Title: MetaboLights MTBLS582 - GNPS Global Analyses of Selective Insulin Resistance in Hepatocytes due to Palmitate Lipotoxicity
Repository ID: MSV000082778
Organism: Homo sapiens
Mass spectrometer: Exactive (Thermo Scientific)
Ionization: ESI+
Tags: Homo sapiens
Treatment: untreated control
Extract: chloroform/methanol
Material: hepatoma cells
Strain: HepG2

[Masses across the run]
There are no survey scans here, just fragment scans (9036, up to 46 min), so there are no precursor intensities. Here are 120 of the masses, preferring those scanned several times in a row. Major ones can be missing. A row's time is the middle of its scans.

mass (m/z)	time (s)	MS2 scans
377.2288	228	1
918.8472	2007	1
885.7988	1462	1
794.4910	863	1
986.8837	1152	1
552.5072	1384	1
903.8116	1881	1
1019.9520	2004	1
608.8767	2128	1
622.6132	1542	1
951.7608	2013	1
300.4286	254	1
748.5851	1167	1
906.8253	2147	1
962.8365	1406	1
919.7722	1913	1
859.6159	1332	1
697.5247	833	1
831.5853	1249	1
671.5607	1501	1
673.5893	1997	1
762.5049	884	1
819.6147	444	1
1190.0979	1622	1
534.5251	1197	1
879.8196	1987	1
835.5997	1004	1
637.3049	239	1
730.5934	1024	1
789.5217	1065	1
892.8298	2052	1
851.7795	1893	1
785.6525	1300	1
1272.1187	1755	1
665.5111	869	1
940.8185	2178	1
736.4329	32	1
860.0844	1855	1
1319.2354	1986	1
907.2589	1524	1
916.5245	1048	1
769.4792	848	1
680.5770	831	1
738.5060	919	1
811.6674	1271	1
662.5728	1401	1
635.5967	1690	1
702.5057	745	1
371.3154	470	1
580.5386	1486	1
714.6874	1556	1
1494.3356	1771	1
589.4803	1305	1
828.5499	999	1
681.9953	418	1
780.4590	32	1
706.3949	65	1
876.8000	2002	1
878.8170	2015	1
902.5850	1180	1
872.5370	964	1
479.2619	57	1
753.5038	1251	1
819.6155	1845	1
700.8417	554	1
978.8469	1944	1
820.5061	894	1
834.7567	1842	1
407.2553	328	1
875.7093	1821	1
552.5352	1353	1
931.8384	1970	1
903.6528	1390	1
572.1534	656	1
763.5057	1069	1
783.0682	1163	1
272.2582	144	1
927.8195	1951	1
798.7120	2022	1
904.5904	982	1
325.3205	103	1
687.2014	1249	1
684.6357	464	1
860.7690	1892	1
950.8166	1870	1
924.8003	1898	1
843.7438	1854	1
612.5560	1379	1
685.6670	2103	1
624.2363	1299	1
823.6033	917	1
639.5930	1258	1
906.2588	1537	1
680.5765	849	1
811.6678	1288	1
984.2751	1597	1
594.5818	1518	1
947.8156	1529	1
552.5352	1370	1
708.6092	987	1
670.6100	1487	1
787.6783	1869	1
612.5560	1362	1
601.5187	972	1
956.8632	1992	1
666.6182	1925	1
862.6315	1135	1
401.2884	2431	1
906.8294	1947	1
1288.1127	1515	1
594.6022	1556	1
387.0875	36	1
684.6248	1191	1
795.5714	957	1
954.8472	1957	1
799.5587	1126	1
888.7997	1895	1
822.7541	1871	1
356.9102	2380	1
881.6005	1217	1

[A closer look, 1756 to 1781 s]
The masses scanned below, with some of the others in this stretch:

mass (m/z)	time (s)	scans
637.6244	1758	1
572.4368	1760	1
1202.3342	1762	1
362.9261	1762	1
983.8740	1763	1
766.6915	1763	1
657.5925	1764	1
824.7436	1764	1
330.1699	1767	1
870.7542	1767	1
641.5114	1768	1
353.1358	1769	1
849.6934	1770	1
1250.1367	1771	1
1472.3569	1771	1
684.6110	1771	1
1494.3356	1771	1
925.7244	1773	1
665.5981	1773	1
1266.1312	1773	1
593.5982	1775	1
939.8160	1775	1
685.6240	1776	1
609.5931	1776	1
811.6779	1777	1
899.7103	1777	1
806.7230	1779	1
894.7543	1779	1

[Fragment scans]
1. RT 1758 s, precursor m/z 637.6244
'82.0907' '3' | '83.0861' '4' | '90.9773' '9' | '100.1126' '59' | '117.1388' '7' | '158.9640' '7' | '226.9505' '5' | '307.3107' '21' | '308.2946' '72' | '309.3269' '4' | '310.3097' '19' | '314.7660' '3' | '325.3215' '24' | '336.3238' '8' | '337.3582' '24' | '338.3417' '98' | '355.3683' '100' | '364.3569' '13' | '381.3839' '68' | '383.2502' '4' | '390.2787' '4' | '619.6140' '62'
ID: Assigned ions: 619.6140 C40H79N2O2+, 337.3582 C22H45N2+, 100.1126 C6H14N+. C40H81N2O3+; most likely C40H80N2O3 as [M+H]+. No structure assigned.

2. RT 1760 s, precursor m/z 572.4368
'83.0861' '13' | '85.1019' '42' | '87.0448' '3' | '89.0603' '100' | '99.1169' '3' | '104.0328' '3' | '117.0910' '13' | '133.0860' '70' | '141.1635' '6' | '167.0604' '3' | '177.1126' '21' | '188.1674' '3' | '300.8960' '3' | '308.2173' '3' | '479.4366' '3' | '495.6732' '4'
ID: Peaks explained: 133.0860 C6H13O3+, 89.0603 C4H9O2+, 85.1019 C6H13+. Tentatively CCCCCCCCCCOCCOCCOCCOCCOCCOCCOCCOCCOCCO or a related isomer (C28H58O10, [M+NH4]+). (p = 0.52).
Candidates for C28H58O10 [M+NH4]+, with the chance of each: CCCCCCCCCCOCCOCCOCCOCCOCCOCCOCCOCCOCCO 0.32; CC(C)CCCCCCCOCCOCCOCCOCCOCCOCCOCCOCCOCCO 0.04; other 0.64

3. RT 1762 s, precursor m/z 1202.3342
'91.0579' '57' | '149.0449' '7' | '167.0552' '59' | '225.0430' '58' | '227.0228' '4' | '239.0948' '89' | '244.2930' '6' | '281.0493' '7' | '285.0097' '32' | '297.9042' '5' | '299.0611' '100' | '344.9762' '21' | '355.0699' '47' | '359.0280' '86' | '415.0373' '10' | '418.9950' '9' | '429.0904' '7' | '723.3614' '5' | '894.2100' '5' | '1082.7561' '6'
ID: Likely siloxane background ion. (p = 0.95)

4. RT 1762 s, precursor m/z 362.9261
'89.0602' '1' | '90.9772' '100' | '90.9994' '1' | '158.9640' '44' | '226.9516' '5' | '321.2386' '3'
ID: Likely salt cluster ion. (p = 0.94)

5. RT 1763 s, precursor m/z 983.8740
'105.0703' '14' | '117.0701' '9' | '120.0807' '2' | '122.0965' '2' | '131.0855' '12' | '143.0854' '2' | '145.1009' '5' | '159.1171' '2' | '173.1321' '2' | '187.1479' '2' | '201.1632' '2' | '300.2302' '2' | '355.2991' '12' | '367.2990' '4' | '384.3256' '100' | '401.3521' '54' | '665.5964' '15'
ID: Low-mass fragments fit 131.0855 C10H11+, 117.0701 C9H9+, 105.0703 C8H9+. No confident formula. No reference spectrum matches.

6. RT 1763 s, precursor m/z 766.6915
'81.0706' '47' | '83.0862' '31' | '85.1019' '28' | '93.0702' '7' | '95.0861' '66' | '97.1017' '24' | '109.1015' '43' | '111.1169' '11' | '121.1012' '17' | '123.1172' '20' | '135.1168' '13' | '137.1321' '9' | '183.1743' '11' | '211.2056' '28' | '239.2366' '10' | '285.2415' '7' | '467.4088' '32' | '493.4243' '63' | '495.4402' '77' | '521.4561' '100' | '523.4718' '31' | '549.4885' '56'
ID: Assigned ions: 549.4885 C35H65O4+, 211.2056 C14H27O+, 109.1015 C8H13+, 95.0861 C7H11+, 83.0862 C6H11+, 81.0706 C6H9+. Lipid: TG 44:1 (C47H88O6, [M+NH4]+). Sum composition; the individual chains are not resolved.

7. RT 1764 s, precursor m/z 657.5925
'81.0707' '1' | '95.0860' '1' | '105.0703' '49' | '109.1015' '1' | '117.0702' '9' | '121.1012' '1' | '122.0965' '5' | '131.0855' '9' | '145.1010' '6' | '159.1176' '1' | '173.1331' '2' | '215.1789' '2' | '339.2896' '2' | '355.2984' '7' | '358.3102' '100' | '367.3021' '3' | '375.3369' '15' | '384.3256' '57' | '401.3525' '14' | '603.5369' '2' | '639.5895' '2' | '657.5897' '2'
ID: Tentative composition C42H77N2O3+.

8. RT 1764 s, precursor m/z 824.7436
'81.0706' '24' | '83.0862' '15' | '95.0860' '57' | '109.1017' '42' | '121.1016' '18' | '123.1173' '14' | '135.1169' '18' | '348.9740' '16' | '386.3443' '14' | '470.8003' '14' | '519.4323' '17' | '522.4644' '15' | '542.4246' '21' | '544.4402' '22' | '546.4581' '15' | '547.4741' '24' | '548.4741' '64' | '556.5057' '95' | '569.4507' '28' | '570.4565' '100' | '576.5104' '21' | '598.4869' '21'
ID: Low-mass fragments fit 135.1169 C10H15+, 121.1016 C9H13+, 109.1017 C8H13+, 95.0860 C7H11+, 81.0706 C6H9+. No confident formula. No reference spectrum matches.

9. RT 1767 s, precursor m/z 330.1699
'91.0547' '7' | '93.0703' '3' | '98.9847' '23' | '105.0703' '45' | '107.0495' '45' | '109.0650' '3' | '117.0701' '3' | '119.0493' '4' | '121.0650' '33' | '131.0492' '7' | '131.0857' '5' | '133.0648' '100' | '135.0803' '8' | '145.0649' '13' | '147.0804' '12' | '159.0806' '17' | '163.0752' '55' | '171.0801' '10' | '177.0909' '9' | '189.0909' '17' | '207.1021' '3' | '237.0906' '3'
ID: Assigned ions: 163.0752 C10H11O2+, 133.0648 C9H9O+. Tentatively c1cc(OCC2CO2)ccc1Cc1ccc(OCC2CO2)cc1 or a related isomer (C19H20O4, [M+NH4]+). (p = 0.57).
Candidates for C19H20O4 [M+NH4]+, with the chance of each: c1cc(OCC2CO2)ccc1Cc1ccc(OCC2CO2)cc1 0.18; c1ccc(OCC2CO2)c(Cc2ccccc2OCC2CO2)c1 0.12; c1ccc(OCC2CO2)c(Cc2ccc(OCC3CO3)cc2)c1 0.07; other 0.63

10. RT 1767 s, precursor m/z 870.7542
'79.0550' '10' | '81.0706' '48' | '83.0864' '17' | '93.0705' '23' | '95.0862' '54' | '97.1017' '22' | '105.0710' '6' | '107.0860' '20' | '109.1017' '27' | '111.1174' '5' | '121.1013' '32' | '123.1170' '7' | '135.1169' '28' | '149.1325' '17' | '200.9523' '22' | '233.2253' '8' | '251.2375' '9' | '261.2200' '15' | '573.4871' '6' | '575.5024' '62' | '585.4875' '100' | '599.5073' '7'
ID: Fragments: 135.1169 C10H15+, 121.1013 C9H13+, 95.0862 C7H11+, 81.0706 C6H9+. [M+NH4]+ of TG 52:5, C55H96O6 (rule-based lipid annotation). Only the total of carbons and double bonds is known.

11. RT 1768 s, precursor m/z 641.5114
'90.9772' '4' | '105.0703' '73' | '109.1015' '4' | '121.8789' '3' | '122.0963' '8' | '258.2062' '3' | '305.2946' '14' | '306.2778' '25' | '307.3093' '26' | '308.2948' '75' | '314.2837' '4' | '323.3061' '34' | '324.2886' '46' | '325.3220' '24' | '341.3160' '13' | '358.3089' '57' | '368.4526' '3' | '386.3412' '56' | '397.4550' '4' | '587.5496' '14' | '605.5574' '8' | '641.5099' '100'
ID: Low-mass fragments fit 109.1015 C8H13+, 105.0703 C8H9+. No confident formula. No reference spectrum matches.

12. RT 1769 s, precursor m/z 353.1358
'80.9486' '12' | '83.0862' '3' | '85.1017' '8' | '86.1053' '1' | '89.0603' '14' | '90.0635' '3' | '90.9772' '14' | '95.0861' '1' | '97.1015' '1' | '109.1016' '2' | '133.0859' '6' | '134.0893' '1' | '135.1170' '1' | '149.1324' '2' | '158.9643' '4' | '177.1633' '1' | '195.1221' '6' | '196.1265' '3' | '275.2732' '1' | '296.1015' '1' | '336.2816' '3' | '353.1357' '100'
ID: Low-mass fragments fit 133.0859 C6H13O3+, 109.1016 C8H13+, 89.0603 C4H9O2+, 85.1017 C6H13+, 83.0862 C6H11+. No confident formula. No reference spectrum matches.

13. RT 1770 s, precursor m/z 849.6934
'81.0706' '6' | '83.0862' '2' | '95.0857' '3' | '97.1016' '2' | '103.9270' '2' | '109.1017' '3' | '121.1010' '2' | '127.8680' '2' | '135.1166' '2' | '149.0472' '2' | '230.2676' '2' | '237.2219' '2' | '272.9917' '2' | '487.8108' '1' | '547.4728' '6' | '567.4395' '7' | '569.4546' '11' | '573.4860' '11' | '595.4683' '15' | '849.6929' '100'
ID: Fragments: 573.4860 C35H66NaO4+, 569.4546 C35H62NaO4+, 567.4395 C35H60NaO4+. Composition C53H94NaO6+; not identified further. (p = 0.98)

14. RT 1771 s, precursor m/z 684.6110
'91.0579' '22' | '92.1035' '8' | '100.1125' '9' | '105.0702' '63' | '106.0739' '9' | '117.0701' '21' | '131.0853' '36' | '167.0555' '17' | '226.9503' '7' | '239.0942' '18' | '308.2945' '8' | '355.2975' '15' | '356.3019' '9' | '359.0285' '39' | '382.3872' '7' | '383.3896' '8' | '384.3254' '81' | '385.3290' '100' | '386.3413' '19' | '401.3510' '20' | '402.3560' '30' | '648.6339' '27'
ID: Low-mass fragments fit 117.0701 C9H9+, 105.0702 C8H9+, 100.1125 C6H14N+. No confident formula. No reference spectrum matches.

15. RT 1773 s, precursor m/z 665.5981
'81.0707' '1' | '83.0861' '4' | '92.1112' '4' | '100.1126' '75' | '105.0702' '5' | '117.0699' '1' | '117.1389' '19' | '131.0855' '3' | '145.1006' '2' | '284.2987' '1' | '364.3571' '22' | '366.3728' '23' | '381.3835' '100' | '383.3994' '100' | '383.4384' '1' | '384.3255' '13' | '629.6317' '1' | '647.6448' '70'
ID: Low-mass fragments fit 117.1389 C6H17N2+, 100.1126 C6H14N+. No confident formula. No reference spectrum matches.

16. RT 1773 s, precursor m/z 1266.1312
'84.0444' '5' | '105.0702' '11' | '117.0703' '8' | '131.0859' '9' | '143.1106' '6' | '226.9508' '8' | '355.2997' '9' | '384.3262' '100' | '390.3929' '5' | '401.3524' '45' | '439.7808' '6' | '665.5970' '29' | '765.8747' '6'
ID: Low-mass fragments fit 131.0859 C10H11+, 117.0703 C9H9+, 105.0702 C8H9+. No confident formula. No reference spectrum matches.

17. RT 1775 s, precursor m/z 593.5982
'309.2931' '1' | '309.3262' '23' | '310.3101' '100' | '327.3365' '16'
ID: Composition C38H77N2O2+; not identified further.

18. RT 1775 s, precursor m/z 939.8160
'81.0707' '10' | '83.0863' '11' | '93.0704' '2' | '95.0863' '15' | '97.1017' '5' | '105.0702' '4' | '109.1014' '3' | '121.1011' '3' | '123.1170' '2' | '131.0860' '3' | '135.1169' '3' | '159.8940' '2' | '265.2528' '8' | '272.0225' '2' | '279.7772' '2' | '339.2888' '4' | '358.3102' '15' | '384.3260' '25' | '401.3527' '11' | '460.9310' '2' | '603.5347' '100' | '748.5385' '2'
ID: Low-mass fragments fit 95.0863 C7H11+, 83.0863 C6H11+, 81.0707 C6H9+. No confident formula. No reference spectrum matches.

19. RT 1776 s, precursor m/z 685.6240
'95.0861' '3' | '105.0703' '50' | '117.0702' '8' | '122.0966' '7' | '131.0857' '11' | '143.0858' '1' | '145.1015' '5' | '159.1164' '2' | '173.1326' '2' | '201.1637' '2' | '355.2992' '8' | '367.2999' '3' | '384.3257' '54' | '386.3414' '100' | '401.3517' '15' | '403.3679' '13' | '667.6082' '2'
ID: Fragments: 131.0857 C10H11+, 117.0702 C9H9+, 105.0703 C8H9+. Tentative composition C44H81N2O3+.

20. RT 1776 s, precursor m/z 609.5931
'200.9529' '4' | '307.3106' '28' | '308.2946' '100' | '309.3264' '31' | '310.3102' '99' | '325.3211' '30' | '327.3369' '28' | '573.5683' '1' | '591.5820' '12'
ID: Composition C38H77N2O3+; not identified further.

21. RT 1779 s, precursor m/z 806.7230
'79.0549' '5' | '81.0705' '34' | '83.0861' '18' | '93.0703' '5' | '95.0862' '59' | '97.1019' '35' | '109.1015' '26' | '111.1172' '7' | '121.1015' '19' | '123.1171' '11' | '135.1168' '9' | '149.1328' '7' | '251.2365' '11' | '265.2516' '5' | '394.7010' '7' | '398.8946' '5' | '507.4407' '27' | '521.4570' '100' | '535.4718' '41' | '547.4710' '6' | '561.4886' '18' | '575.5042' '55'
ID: Fragments: 575.5042 C37H67O4+, 521.4570 C33H61O4+, 109.1015 C8H13+, 97.1019 C7H13+, 95.0862 C7H11+, 81.0705 C6H9+. Lipid: TG 47:2 (C50H92O6, [M+NH4]+). Only the total of carbons and double bonds is known.

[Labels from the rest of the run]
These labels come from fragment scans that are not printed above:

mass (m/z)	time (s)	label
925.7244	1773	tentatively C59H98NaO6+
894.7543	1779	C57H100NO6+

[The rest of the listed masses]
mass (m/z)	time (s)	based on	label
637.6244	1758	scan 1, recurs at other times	probably C40H80N2O3 [M+H]+ (perhaps background, or a peak's tail)
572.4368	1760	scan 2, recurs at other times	tentatively CCCCCCCCCCOCCOCCOCCOCCOCCOCCOCCOCCOCCO or an isomer, C28H58O10 [M+NH4]+, usually a lab contaminant (perhaps background, or a peak's tail)
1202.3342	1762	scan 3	probably a siloxane background ion
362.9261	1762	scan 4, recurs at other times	probably a salt cluster ion (perhaps background, or a peak's tail)
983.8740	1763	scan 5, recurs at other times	unknown (perhaps background, or a peak's tail)
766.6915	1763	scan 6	TG 44:1, C47H88O6 [M+NH4]+
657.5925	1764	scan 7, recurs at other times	tentatively C42H77N2O3+ (perhaps background, or a peak's tail)
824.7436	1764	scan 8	unknown
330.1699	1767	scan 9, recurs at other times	tentatively c1cc(OCC2CO2)ccc1Cc1ccc(OCC2CO2)cc1 or an isomer, C19H20O4 [M+NH4]+, usually a lab contaminant (perhaps background, or a peak's tail)
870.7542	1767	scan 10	TG 52:5, C55H96O6 [M+NH4]+
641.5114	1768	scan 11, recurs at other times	unknown (perhaps background, or a peak's tail)
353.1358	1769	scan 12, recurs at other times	unknown (perhaps background, or a peak's tail)
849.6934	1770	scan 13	C53H94NaO6+
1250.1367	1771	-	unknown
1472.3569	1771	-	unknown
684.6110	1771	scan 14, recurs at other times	unknown (perhaps background, or a peak's tail)
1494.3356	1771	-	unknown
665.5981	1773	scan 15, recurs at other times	unknown (perhaps background, or a peak's tail)
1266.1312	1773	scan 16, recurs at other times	unknown (perhaps background, or a peak's tail)
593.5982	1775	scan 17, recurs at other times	probably C38H77N2O2+ (perhaps background, or a peak's tail)
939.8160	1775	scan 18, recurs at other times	unknown (perhaps background, or a peak's tail)
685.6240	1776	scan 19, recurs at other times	tentatively C44H81N2O3+ (perhaps background, or a peak's tail)
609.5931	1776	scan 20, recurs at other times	probably C38H77N2O3+ (perhaps background, or a peak's tail)
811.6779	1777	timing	probably [M+Na]+ of the molecule that gives 806.7230 (TG 47:2)
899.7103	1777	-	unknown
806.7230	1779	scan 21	TG 47:2, C50H92O6 [M+NH4]+

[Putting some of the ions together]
- At 1779 s, 2 masses probably come from one molecule, TG 47:2 (C50H92O6): 806.7230 [M+NH4]+ and 811.6779 [M+Na]+.